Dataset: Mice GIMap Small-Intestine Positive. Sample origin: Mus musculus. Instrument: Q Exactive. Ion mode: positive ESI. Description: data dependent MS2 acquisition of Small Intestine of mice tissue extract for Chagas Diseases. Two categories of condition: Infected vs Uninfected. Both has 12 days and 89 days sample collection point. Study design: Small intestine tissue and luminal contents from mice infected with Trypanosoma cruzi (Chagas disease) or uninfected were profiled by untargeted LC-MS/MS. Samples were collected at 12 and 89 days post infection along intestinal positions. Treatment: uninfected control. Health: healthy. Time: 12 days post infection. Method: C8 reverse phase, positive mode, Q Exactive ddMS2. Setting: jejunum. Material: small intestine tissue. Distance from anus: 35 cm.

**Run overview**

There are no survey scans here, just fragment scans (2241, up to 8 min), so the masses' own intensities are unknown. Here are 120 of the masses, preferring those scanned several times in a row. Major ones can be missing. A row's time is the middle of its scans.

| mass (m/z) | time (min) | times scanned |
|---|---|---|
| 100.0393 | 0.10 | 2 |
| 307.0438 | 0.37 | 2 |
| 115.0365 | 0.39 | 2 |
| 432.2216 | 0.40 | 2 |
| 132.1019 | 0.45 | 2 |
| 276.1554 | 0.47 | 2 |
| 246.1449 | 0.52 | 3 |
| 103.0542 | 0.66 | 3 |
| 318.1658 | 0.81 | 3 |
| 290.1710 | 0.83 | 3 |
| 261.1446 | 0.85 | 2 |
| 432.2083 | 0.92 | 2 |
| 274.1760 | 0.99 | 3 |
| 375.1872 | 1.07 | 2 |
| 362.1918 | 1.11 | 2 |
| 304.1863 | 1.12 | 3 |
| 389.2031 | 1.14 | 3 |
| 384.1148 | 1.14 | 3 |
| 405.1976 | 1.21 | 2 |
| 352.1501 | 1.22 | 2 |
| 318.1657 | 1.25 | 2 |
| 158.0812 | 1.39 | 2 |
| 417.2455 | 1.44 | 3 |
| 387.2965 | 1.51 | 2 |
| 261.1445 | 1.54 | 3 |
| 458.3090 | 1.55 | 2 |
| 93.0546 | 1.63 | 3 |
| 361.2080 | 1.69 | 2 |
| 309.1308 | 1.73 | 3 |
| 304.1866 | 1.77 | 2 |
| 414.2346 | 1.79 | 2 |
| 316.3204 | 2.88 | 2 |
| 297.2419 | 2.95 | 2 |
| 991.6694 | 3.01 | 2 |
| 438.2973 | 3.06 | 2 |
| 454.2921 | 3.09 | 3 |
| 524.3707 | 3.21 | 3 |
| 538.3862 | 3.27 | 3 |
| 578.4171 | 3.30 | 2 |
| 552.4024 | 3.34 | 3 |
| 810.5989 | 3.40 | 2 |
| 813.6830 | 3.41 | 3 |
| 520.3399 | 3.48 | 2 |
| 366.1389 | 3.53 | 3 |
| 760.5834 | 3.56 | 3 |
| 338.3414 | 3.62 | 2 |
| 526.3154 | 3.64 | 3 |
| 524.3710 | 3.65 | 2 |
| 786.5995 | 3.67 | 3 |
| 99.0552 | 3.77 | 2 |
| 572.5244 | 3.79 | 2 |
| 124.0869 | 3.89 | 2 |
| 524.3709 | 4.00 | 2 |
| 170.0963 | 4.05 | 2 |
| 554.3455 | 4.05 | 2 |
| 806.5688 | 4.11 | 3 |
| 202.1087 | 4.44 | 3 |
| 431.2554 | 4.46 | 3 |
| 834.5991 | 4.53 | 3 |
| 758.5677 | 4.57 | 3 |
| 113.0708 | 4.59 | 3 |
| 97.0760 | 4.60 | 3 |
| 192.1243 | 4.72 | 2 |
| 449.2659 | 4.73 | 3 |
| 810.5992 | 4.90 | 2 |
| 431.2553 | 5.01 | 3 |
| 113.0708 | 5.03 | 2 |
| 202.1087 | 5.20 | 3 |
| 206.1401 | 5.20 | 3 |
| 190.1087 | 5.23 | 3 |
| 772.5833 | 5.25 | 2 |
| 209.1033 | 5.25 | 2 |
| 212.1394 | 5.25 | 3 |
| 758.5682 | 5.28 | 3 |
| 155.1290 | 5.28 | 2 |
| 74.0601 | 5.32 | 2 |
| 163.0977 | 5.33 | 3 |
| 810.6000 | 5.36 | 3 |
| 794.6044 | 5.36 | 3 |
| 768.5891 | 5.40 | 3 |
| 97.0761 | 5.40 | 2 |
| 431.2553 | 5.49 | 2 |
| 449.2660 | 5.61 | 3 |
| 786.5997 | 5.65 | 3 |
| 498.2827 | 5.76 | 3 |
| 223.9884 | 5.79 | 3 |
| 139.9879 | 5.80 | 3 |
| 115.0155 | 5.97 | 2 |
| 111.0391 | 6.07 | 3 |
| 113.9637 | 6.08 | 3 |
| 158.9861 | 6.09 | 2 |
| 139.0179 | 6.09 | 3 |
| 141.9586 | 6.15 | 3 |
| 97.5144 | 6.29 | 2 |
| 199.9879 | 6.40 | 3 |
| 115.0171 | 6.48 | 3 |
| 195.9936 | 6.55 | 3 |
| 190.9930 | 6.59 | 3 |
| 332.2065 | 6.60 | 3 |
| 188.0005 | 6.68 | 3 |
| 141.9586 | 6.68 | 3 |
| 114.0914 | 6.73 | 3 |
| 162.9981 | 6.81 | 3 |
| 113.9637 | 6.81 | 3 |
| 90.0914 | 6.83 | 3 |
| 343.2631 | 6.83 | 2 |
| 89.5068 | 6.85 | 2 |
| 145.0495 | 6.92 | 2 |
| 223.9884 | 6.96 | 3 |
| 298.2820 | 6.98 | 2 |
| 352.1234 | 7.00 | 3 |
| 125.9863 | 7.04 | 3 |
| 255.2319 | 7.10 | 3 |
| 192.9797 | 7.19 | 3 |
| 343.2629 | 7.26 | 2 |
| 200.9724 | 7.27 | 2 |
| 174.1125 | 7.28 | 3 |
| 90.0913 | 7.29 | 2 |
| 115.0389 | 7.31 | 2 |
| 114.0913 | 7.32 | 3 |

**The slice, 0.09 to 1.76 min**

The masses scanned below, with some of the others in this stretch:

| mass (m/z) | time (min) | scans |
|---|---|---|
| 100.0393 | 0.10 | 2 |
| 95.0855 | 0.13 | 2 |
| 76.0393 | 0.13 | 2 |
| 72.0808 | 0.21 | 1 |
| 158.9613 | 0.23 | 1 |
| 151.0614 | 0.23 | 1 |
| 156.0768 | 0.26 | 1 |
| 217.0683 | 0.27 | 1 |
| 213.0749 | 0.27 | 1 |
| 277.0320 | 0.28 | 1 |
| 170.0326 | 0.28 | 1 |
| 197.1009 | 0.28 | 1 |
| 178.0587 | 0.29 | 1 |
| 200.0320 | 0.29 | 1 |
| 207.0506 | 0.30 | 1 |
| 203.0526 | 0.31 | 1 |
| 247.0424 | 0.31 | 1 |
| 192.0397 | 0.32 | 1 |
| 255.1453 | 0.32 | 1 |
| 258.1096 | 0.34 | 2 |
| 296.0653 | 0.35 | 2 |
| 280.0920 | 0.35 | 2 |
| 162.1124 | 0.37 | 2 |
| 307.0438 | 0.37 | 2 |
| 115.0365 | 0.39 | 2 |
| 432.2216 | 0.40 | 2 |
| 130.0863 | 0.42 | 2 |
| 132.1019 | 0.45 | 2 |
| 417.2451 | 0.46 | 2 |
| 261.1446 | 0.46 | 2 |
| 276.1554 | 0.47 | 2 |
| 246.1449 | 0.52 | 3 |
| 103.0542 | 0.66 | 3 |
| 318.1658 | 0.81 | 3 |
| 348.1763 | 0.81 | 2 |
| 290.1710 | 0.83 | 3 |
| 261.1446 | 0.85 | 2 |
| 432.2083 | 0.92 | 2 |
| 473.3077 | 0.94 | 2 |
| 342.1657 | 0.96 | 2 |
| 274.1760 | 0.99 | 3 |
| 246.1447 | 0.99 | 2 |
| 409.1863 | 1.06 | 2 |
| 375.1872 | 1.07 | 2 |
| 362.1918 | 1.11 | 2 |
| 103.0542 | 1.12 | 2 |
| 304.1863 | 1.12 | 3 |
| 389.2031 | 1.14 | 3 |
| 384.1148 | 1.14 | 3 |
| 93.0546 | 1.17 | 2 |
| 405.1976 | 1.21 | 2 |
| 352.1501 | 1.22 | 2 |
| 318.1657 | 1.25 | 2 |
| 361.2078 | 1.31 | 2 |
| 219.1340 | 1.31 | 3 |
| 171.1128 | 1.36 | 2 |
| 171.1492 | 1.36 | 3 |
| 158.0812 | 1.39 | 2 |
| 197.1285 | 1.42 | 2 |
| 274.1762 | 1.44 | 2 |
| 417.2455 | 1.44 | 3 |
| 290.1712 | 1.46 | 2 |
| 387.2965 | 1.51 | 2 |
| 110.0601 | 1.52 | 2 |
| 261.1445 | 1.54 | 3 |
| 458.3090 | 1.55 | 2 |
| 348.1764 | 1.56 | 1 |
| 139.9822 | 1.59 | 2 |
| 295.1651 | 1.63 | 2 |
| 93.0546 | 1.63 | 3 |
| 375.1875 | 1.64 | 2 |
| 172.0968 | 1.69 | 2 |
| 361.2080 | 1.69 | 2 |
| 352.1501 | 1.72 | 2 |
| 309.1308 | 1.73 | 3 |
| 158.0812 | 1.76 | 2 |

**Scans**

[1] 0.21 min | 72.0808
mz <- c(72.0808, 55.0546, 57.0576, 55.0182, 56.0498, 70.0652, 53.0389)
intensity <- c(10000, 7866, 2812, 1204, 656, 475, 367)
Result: C4H10N+; most likely C4H9N as [M+H]+. No structure assigned. Confidence 0.90.
Possible structures (probability): Pyrrolidine, C1CCNC1 as [M+H]+, p=0.24; 1-amino-2-methylpropan-2-ol, CC(C)(O)CN as [M+H-H2O]+, p=0.05; something else, p=0.71
Annotated peaks: 55.0546: C4H7+ loss of NH3; 56.0498: C3H6N+ loss of CH4; 72.0808: C4H10N+ precursor

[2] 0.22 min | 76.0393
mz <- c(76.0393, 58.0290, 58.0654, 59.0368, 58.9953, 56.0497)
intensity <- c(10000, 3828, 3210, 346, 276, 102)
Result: C2H6NO2+; most likely C2H5NO2 as [M+H]+. No structure assigned. Confidence 0.96.
Possible structures for C2H5NO2 [M+H]+ (probability): aci-nitroethane, CC=[N+]([O-])O, p=0.21; Acetohydroxamic acid, CC(=O)NO, p=0.11; N-hydroxy-N-methylformamide, CN(O)C=O, p=0.04; N-methoxymethanimine oxide, C=[N+]([O-])OC, p=0.03; something else, p=0.61
Annotated peaks: 58.0290: C2H4NO+ loss of H2O; 76.0393: C2H6NO2+ precursor

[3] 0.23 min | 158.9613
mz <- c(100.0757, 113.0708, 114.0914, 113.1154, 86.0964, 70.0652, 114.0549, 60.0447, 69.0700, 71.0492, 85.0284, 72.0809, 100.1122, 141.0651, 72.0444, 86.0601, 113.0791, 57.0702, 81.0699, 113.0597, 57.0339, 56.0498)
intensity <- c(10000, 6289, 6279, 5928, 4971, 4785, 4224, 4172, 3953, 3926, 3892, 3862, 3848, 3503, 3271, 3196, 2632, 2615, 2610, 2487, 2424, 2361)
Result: Likely salt cluster ion. A better scan would help confirm this. Confidence 0.95.

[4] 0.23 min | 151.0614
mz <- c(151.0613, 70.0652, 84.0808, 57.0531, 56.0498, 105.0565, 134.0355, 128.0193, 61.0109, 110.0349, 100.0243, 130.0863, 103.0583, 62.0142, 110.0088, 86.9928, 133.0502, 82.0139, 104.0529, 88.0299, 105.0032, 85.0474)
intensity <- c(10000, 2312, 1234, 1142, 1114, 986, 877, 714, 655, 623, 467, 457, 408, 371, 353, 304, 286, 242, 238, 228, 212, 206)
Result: Composition C5H12NO2S+; not identified further. What was isolated is the M+1 isotope of that ion.

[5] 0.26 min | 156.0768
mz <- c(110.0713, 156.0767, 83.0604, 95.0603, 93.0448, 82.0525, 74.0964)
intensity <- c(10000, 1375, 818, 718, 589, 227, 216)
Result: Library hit: histidine; C6H9N3O2; [M+H]+; NC(Cc1cnc[nH]1)C(=O)O. Belongs to Organic acids and derivatives > Carboxylic acids and derivatives.
Annotated peaks: 83.0604: C4H7N2+ (*Cc1cnc[nH]1); 93.0448: C5H5N2+ loss of CH5NO2; 95.0603: C5H7N2+ loss of CH3NO2; 110.0713: C5H8N3+ histidine immonium; 156.0767: C6H10N3O2+ precursor

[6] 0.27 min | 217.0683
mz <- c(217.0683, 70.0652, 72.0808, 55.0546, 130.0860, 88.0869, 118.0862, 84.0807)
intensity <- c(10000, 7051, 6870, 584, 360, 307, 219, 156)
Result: Fragments with one fitting formula: 70.0652 C4H8N+, 55.0546 C4H7+.

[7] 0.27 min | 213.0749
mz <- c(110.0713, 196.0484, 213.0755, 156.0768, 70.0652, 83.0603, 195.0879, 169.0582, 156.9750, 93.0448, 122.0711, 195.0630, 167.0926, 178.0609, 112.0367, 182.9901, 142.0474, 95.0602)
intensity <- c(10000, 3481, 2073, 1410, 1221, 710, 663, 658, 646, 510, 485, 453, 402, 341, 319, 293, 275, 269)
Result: Tentatively Arginine, NC(N)=NCCCC(N)C(=O)O or a related isomer (C6H14N4O2, [M+K]+). Confidence 0.57. Likely class: Carboxylic acids and derivatives.
Possible structures for C6H14N4O2 [M+K]+ (probability): Arginine, NC(N)=NCCCC(N)C(=O)O, p=0.33; something else, p=0.67
Annotated peaks: 70.0652: C4H8N+ loss of C2H6KN3O2; 83.0603: C4H7N2+ loss of C2H7KN2O2; 93.0448: C5H5N2+; 110.0713: C5H8N3+; 122.0711: C6H8N3+; 156.0768: C6H10N3O2+; 196.0484: C6H11KN3O2+ loss of NH3; 213.0755: C6H14KN4O2+ precursor

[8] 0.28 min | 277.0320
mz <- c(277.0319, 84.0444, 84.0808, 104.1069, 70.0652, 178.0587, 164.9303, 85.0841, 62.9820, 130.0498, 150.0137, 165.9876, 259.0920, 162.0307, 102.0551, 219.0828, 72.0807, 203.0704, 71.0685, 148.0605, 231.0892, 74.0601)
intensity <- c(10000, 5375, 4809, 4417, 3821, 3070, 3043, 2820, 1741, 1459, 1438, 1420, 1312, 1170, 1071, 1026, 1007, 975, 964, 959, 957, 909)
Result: Likely inorganic or metal-containing ion. A better scan would help confirm this. Confidence 0.78.

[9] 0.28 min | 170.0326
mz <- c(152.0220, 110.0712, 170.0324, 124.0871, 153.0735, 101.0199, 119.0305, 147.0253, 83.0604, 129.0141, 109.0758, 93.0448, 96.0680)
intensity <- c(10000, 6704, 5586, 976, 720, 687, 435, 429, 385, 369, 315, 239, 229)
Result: [M+K]+ of C4H9N3O2, probably Creatine, CN(CC(=O)O)C(=N)N. Another ion of the same compound would help confirm this. Confidence 0.80.
Annotated peaks: 152.0220: C4H7KN3O+ loss of H2O; 170.0324: C4H9KN3O2+ precursor

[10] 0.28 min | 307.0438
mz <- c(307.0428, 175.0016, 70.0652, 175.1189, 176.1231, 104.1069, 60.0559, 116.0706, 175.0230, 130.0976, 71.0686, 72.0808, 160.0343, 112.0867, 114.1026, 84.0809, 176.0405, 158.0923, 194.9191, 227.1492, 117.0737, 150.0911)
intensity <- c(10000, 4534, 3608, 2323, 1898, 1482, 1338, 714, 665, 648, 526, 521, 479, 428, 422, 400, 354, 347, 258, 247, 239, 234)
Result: Losses from the precursor: C5H8O4 to 175.0016. Fragments with one fitting formula: 158.0923 C6H12N3O2+, 116.0706 C5H10NO2+, 112.0867 C5H10N3+, 104.1069 C5H14NO+, 84.0809 C5H10N+, 72.0808 C4H10N+, 70.0652 C4H8N+.

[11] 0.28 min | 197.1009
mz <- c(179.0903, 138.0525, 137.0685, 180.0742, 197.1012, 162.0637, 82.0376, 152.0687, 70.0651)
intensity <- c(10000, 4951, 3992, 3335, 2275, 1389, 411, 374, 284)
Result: Appears at about the same time as scan 7, and together they fit one molecule, C6H14N4O2, as [M+K]+ there and [M+Na]+ here. Putatively Arginine (C6H14N4O2, [M+Na]+): N=C(N)NCCCC(N)C(=O)O.
Annotated peaks: 137.0685: C5H10N2NaO+ loss of CH4N2O; 138.0525: C5H9NNaO2+ loss of CH5N3; 179.0903: C6H12N4NaO+ loss of H2O; 180.0742: C6H11N3NaO2+ loss of NH3; 197.1012: C6H14N4NaO2+ precursor

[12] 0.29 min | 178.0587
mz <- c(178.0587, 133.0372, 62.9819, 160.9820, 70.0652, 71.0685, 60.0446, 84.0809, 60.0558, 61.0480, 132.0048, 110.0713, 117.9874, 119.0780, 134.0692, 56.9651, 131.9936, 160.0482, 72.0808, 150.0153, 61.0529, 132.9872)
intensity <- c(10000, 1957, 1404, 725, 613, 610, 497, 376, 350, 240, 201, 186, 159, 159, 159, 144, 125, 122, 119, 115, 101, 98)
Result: Appears at about the same time as scan 5, and the two masses fit one molecule, C6H9N3O2, as [M+H]+ there and [M+Na]+ here. [M+Na]+ of C6H9N3O2, probably histidine, NC(Cc1c[nH]cn1)C(=O)O. Confidence 0.89. Likely class: Carboxylic acids and derivatives.
Possible structures for C6H9N3O2 [M+Na]+ (probability): histidine, NC(Cc1c[nH]cn1)C(=O)O, p=0.89; something else, p=0.11
Annotated peaks: 60.0446: C2H6NO+ loss of C4H3N2NaO; 70.0652: C4H8N+ loss of C2HN2NaO2; 110.0713: C5H8N3+ histidine immonium; 132.0048: C5H3NNaO2+ loss of CH6N2; 133.0372: C5H6N2NaO+ loss of CH3NO; 134.0692: C5H9N3Na+ loss of CO2; 160.0482: C6H7N3NaO+ loss of H2O; 178.0587: C6H9N3NaO2+ precursor

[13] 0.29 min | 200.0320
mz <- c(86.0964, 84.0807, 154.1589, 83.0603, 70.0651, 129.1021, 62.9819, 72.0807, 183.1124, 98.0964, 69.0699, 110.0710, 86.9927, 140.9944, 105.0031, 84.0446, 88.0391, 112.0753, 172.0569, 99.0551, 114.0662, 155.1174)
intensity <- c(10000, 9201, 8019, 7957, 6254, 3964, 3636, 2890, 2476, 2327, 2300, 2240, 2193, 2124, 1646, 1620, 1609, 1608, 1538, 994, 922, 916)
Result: Fragments with one fitting formula: 88.0391 C3H6NO2+, 83.0603 C4H7N2+.

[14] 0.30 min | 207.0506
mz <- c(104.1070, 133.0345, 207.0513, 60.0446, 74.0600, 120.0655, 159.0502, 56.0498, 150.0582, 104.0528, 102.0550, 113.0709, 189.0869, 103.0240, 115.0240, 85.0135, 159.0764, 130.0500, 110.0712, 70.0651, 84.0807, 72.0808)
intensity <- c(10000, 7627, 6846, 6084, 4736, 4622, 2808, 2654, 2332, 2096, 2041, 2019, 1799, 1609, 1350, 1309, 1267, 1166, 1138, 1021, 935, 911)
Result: Fragments with one fitting formula: 130.0500 C5H8NO3+, 110.0712 C5H8N3+, 102.0550 C4H8NO2+, 60.0446 C2H6NO+, 56.0498 C3H6N+.

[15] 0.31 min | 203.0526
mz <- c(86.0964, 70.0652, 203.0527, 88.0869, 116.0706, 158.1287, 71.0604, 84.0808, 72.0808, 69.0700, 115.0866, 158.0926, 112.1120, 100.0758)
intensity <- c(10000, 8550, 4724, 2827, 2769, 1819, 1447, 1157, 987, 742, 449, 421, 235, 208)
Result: Fragments with one fitting formula: 71.0604 C3H7N2+.

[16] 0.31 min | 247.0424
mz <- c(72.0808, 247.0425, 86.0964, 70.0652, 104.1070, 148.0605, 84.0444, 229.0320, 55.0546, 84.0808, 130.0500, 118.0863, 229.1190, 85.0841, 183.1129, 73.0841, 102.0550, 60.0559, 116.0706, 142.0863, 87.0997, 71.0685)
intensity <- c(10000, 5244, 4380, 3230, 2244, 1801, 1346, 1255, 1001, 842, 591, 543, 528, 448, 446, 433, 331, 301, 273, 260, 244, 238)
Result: Losses from the precursor: H2O to 229.0320. Fragments with one fitting formula: 84.0444 C4H6NO+. Formula candidates: C5H15N2O5S2+ 0.21.

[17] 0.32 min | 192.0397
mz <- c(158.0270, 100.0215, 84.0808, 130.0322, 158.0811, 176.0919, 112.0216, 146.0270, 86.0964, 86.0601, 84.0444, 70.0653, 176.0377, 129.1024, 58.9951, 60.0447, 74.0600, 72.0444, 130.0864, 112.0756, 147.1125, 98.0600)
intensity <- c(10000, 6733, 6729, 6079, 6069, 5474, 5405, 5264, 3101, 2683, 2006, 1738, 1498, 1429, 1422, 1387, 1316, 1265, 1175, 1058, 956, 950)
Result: Fragments with one fitting formula: 84.0444 C4H6NO+, 72.0444 C3H6NO+, 60.0447 C2H6NO+.

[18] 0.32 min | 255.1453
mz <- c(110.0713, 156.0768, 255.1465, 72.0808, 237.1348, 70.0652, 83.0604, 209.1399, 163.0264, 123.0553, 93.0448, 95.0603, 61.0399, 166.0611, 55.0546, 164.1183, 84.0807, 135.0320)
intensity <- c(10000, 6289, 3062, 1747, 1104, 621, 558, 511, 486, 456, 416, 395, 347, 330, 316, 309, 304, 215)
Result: [M+H]+ of C11H18N4O3; probably valylhistidine, CC(C)C(N)C(=O)NC(Cc1cnc[nH]1)C(=O)O or a near isomer. Confidence 0.72. Likely class: Carboxylic acids and derivatives.
Annotated peaks: 70.0652: C4H8N+ loss of C7H11N3O3; 72.0808: C4H10N+ loss of C7H9N3O3; 83.0604: C4H7N2+ loss of C7H12N2O3; 93.0448: C5H5N2+ loss of C6H14N2O3; 110.0713: C5H8N3+ loss of C6H11NO3; 123.0553: C6H7N2O+ loss of C5H12N2O2; 156.0768: C6H10N3O2+ loss of C5H9NO; 209.1399: C10H17N4O+ loss of CH2O2; 237.1348: C11H17N4O2+ loss of H2O; 255.1465: C11H19N4O3+ precursor

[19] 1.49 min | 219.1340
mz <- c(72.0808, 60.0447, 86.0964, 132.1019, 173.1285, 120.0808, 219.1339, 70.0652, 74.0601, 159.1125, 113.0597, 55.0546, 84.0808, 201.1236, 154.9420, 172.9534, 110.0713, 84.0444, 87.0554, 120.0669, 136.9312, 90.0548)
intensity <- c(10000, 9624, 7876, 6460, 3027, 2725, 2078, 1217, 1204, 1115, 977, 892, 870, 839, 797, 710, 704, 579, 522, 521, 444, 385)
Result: C9H19N2O4+; most likely C9H18N2O4 as [M+H]+. No structure assigned. Confidence 0.99. Likely class: Carboxylic acids and derivatives.
Annotated peaks: 55.0546: C4H7+ loss of C5H12N2O4; 60.0447: C2H6NO+ loss of C7H13NO3; 70.0652: C4H8N+ loss of C5H11NO4; 72.0808: C4H10N+ loss of C5H9NO4; 74.0601: C3H8NO+ loss of C6H11NO3; 84.0444: C4H6NO+ loss of C5H13NO3; 84.0808: C5H10N+ loss of C4H9NO4; 86.0964: C5H12N+ loss of C4H7NO4; 87.0554: C3H7N2O+ loss of C6H12O3; 113.0597: C6H9O2+ loss of C3H10N2O2; 120.0808: C8H10N+; 132.1019: C6H14NO2+ loss of C3H5NO2; 159.1125: C7H15N2O2+ loss of C2H4O2; 173.1285: C8H17N2O2+ loss of CH2O2; 201.1236: C9H17N2O3+ loss of H2O; 219.1339: C9H19N2O4+ precursor

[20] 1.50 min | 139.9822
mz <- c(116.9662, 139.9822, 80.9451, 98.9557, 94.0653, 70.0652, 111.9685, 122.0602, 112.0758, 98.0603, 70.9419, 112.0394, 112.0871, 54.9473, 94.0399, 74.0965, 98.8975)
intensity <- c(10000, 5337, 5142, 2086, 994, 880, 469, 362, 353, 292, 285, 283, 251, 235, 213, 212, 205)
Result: Likely inorganic or metal-containing ion. Confidence 0.80.

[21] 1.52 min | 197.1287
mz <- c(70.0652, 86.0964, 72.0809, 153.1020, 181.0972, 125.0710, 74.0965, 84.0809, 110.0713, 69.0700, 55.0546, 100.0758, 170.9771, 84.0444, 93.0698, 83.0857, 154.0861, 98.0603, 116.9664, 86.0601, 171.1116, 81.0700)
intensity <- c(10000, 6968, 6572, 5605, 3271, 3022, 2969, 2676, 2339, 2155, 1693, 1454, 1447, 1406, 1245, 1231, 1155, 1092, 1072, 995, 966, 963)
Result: Best ion formula, uncertain: C10H17N2O2+. Confidence 0.78.
Annotated peaks: 55.0546: C4H7+ loss of C6H10N2O2; 69.0700: C5H9+ loss of C5H8N2O2; 70.0652: C4H8N+ loss of C6H9NO2; 72.0809: C4H10N+ loss of C6H7NO2; 74.0965: C4H12N+ loss of C6H5NO2; 81.0700: C6H9+ loss of C4H8N2O2; 83.0857: C6H11+ loss of C4H6N2O2; 84.0444: C4H6NO+ loss of C6H11NO; 84.0809: C5H10N+ loss of C5H7NO2; 86.0601: C4H8NO+ loss of C6H9NO; 86.0964: C5H12N+ loss of C5H5NO2; 93.0698: C7H9+ loss of C3H8N2O2; 98.0603: C5H8NO+ loss of C5H9NO; 100.0758: C5H10NO+ loss of C5H7NO; 125.0710: C6H9N2O+ loss of C4H8O; 153.1020: C8H13N2O+ loss of C2H4O; 154.0861: C8H12NO2+ loss of C2H5N; 181.0972: C9H13N2O2+ loss of CH4

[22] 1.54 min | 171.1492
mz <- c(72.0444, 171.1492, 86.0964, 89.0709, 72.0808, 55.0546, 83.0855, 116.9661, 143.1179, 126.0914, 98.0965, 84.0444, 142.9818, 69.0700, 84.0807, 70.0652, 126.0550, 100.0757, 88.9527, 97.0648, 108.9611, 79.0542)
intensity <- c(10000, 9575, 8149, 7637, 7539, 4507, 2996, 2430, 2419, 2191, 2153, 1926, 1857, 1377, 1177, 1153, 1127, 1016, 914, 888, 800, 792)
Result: C9H19N2O+; most likely C9H18N2O as [M+H]+. No structure assigned. Confidence 0.89.
Possible structures for C9H18N2O [M+H]+ (probability): 3-Cyclohexyl-1,1-dimethylurea, CN(C)C(=O)NC1CCCCC1, p=0.15; [(E)-hex-2-enyl] N,N-dimethylcarbamimidate, CCCC=CCOC(=N)N(C)C, p=0.04; something else, p=0.81
Annotated peaks: 55.0546: C4H7+ loss of C5H12N2O; 69.0700: C5H9+ loss of C4H10N2O; 70.0652: C4H8N+ loss of C5H11NO; 72.0444: C3H6NO+ loss of C6H13N; 72.0808: C4H10N+ loss of C5H9NO; 79.0542: C6H7+; 83.0855: C6H11+ loss of C3H8N2O; 84.0444: C4H6NO+ loss of C5H13N; 84.0807: C5H10N+ loss of C4H9NO; 86.0964: C5H12N+ loss of C4H7NO; 89.0709: C3H9N2O+ loss of C6H10; 97.0648: C6H9O+ loss of C3H10N2; 98.0965: C6H12N+ loss of C3H7NO; 100.0757: C5H10NO+ loss of C4H9N; 126.0914: C7H12NO+ loss of C2H7N; 143.1179: C7H15N2O+ loss of C2H4; 171.1492: C9H19N2O+ precursor

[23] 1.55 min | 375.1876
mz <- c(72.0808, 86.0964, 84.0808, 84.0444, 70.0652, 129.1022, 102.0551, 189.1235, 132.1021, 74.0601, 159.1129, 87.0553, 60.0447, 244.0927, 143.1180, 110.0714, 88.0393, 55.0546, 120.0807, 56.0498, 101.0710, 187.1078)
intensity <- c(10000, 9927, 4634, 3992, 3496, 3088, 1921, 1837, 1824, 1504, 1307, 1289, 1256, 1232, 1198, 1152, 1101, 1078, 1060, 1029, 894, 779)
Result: C15H27N4O7+; most likely C15H26N4O7 as [M+H]+. No structure assigned. Confidence 0.79.
Possible structures for C15H26N4O7 [M+H]+ (probability): Gln-Asp-Ile, CCC(C)C(NC(=O)C(CC(=O)O)NC(=O)C(N)CCC(N)=O)C(=O)O, p=0.07; Asn-Glu-Ile, CCC(C)C(NC(=O)C(CCC(=O)O)NC(=O)C(N)CC(N)=O)C(=O)O, p=0.03; something else, p=0.90
Annotated peaks: 55.0546: C4H7+; 56.0498: C3H6N+; 60.0447: C2H6NO+; 70.0652: C4H8N+; 72.0808: C4H10N+; 74.0601: C3H8NO+; 84.0444: C4H6NO+; 84.0808: C5H10N+; 86.0964: C5H12N+; 87.0553: C3H7N2O+; 88.0393: C3H6NO2+; 101.0710: C4H9N2O+; 102.0551: C4H8NO2+; 110.0714: C5H8N3+; 120.0807: C8H10N+; 129.1022: C6H13N2O+; 132.1021: C6H14NO2+; 143.1180: C7H15N2O+; 159.1129: C7H15N2O2+; 187.1078: C8H15N2O3+ loss of C7H12N2O4; 189.1235: C8H17N2O3+ loss of C7H10N2O4; 244.0927: C9H14N3O5+ loss of C6H13NO2

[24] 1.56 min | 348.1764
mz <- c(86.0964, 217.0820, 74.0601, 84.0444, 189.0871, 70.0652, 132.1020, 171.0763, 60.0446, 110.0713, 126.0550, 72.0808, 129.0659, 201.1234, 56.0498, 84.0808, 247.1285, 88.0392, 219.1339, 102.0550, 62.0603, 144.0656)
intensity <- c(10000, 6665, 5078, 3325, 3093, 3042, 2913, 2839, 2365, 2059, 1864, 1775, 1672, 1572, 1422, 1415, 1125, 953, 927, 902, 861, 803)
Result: Tentatively Thr-Asp-Ile, CCC(C)C(NC(=O)C(CC(=O)O)NC(=O)C(N)C(C)O)C(=O)O or a related isomer (C14H25N3O7, [M+H]+). Confidence 0.52. Likely class: Polypeptides.
Possible structures for C14H25N3O7 [M+H]+ (probability): Thr-Asp-Ile, CCC(C)C(NC(=O)C(CC(=O)O)NC(=O)C(N)C(C)O)C(=O)O, p=0.29; Thr-Asp-Leu, CC(C)CC(NC(=O)C(CC(=O)O)NC(=O)C(N)C(C)O)C(=O)O, p=0.10; something else, p=0.61
Annotated peaks: 56.0498: C3H6N+; 60.0446: C2H6NO+; 62.0603: C2H8NO+; 70.0652: C4H8N+; 72.0808: C4H10N+; 74.0601: C3H8NO+; 84.0444: C4H6NO+; 84.0808: C5H10N+; 86.0964: C5H12N+; 88.0392: C3H6NO2+; 102.0550: C4H8NO2+; 110.0713: C5H8N3+; 126.0550: C6H8NO2+; 129.0659: C5H9N2O2+; 132.1020: C6H14NO2+; 144.0656: C6H10NO3+; 171.0763: C7H11N2O3+ loss of C7H15NO4; 189.0871: C7H13N2O4+ loss of C7H13NO3; 201.1234: C9H17N2O3+ loss of C5H9NO4; 217.0820: C8H13N2O5+ loss of C6H13NO2; 219.1339: C9H19N2O4+ loss of C5H7NO3; 247.1285: C10H19N2O5+ loss of C4H7NO2

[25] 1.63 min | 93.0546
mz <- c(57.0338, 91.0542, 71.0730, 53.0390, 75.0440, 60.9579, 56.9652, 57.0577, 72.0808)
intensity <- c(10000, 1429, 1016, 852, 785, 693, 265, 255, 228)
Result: [M+H]+ of C3H8O3, probably Glycerol, OCC(O)CO. Confidence 0.79. Likely class: Organooxygen compounds.
Possible structures for C3H8O3 [M+H]+ (probability): Glycerol, OCC(O)CO, p=0.79; something else, p=0.21
Annotated peaks: 57.0338: C3H5O+ loss of 2 H2O; 75.0440: C3H7O2+ loss of H2O

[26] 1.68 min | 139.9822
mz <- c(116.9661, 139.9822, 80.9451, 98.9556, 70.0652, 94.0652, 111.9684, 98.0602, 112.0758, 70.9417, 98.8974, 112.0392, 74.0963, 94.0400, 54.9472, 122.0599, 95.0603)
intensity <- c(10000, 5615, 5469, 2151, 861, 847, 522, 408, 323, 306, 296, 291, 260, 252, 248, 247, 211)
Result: Likely inorganic or metal-containing ion. Confidence 0.80.

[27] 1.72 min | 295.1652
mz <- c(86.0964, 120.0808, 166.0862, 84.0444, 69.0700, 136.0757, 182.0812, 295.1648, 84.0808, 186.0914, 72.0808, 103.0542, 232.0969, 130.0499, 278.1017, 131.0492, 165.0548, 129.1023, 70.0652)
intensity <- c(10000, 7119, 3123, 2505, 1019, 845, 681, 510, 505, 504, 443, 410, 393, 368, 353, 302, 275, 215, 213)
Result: [M+H]+ of C15H22N2O4; probably H-Tyr-Leu-OH, CC(C)CC(NC(=O)C(N)Cc1ccc(O)cc1)C(=O)O or a near isomer. Confidence 0.75. Likely class: Carboxylic acids and derivatives.
Annotated peaks: 69.0700: C5H9+; 72.0808: C4H10N+; 84.0444: C4H6NO+; 84.0808: C5H10N+; 86.0964: C5H12N+; 103.0542: C8H7+ loss of C7H16N2O4; 120.0808: C8H10N+ loss of C7H13NO4; 136.0757: C8H10NO+ loss of C7H13NO3; 166.0862: C9H12NO2+ loss of C6H11NO2; 182.0812: C9H12NO3+ loss of C6H11NO; 186.0914: C12H12NO+; 295.1648: C15H23N2O4+ precursor

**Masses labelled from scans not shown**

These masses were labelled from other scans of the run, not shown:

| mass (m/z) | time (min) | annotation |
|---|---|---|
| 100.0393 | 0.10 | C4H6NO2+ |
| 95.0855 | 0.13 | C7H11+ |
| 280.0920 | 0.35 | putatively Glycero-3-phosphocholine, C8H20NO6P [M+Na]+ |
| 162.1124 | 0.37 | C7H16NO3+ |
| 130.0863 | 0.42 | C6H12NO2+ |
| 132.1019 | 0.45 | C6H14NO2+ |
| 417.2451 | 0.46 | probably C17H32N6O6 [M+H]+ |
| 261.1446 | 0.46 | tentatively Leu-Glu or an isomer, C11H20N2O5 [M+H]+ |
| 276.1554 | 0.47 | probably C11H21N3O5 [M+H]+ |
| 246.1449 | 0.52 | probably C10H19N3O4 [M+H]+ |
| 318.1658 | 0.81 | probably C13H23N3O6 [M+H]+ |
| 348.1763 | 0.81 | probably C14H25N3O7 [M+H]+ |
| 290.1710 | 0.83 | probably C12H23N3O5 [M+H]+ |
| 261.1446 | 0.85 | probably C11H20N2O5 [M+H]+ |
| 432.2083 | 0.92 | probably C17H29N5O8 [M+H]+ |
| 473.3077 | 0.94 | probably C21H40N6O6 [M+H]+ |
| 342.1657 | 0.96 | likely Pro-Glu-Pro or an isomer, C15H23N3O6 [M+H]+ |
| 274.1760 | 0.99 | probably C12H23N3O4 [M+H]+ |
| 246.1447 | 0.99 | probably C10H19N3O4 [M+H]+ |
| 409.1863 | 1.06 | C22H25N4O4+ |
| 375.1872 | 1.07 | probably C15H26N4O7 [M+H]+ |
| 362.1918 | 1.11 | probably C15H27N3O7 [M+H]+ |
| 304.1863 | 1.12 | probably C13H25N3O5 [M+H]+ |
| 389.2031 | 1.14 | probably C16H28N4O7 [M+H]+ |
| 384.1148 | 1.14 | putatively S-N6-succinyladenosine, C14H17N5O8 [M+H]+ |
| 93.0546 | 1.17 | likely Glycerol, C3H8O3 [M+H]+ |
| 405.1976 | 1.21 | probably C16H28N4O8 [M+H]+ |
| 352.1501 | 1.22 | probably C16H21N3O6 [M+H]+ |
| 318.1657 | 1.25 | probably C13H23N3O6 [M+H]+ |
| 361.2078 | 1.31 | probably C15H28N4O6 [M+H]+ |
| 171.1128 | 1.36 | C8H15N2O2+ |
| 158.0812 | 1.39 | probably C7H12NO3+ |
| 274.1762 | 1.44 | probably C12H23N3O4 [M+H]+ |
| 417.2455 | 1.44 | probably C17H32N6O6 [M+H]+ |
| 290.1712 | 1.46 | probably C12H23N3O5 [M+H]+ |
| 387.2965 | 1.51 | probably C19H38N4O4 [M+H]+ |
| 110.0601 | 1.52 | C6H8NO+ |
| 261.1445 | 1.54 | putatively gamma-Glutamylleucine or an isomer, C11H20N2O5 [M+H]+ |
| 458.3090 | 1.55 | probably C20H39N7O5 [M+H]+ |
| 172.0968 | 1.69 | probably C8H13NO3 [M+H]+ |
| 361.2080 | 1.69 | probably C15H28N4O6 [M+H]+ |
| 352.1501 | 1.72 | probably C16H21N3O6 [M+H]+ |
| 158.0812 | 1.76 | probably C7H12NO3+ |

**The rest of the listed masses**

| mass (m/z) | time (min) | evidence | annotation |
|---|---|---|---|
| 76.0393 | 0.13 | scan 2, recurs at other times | probably C2H5NO2 [M+H]+ (perhaps background, or a peak's tail) |
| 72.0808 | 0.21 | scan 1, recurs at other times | probably C4H9N [M+H]+ (perhaps background, or a peak's tail) |
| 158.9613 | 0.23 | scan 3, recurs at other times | probably a salt cluster ion (perhaps background, or a peak's tail) |
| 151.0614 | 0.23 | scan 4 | perhaps an isotope peak of C5H12NO2S+ |
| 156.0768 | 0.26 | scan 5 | putatively histidine, C6H9N3O2 [M+H]+ |
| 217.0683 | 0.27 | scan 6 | unknown |
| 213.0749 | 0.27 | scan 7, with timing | probably [M+K]+ of the molecule that gives 197.1009 (putatively Arginine) |
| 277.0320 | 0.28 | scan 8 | probably an inorganic or metal-containing ion |
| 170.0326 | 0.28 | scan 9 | likely Creatine, C4H9N3O2 [M+K]+ |
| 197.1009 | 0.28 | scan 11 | putatively Arginine, C6H14N4O2 [M+Na]+ |
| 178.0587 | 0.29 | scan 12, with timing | probably [M+Na]+ of the molecule that gives 156.0768 (putatively histidine) |
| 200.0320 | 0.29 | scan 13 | unknown |
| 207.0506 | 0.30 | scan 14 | unknown |
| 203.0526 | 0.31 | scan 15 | unknown |
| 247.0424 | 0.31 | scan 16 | unknown |
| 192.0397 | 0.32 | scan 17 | unknown |
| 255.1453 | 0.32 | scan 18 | likely valylhistidine or an isomer, C11H18N4O3 [M+H]+ |
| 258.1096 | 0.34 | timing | probably [M+H]+ of the molecule that gives 280.0920 (putatively Glycero-3-phosphocholine) |
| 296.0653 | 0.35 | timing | probably [M+K]+ of the molecule that gives 280.0920 (putatively Glycero-3-phosphocholine) |
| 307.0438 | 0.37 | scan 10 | unknown |
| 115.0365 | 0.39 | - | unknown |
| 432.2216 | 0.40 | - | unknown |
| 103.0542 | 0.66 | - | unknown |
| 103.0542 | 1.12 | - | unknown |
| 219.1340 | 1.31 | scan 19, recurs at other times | probably C9H18N2O4 [M+H]+ (perhaps background, or a peak's tail) |
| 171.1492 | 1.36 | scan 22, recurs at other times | probably C9H18N2O [M+H]+ (perhaps background, or a peak's tail) |
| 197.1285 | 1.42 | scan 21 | tentatively C10H17N2O2+ |
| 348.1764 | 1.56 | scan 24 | tentatively Thr-Asp-Ile or an isomer, C14H25N3O7 [M+H]+ |
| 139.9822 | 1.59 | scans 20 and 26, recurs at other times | probably an inorganic or metal-containing ion (perhaps background, or a peak's tail) |
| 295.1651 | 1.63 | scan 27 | likely H-Tyr-Leu-OH or an isomer, C15H22N2O4 [M+H]+ |
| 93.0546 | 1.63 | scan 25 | likely Glycerol, C3H8O3 [M+H]+ |
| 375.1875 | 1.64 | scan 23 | probably C15H26N4O7 [M+H]+ |
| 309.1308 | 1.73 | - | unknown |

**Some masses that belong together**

- At 0.26 min, 2 masses probably come from one molecule, putatively histidine (C6H9N3O2): 156.0768 [M+H]+ and 178.0587 [M+Na]+.
- At 0.28 min, 2 masses probably come from one molecule, putatively Arginine (C6H14N4O2): 197.1009 [M+Na]+ and 213.0749 [M+K]+.
- At 0.35 min, 3 masses probably come from one molecule, putatively Glycero-3-phosphocholine (C8H20NO6P): 280.0920 [M+Na]+, 258.1096 [M+H]+ and 296.0653 [M+K]+.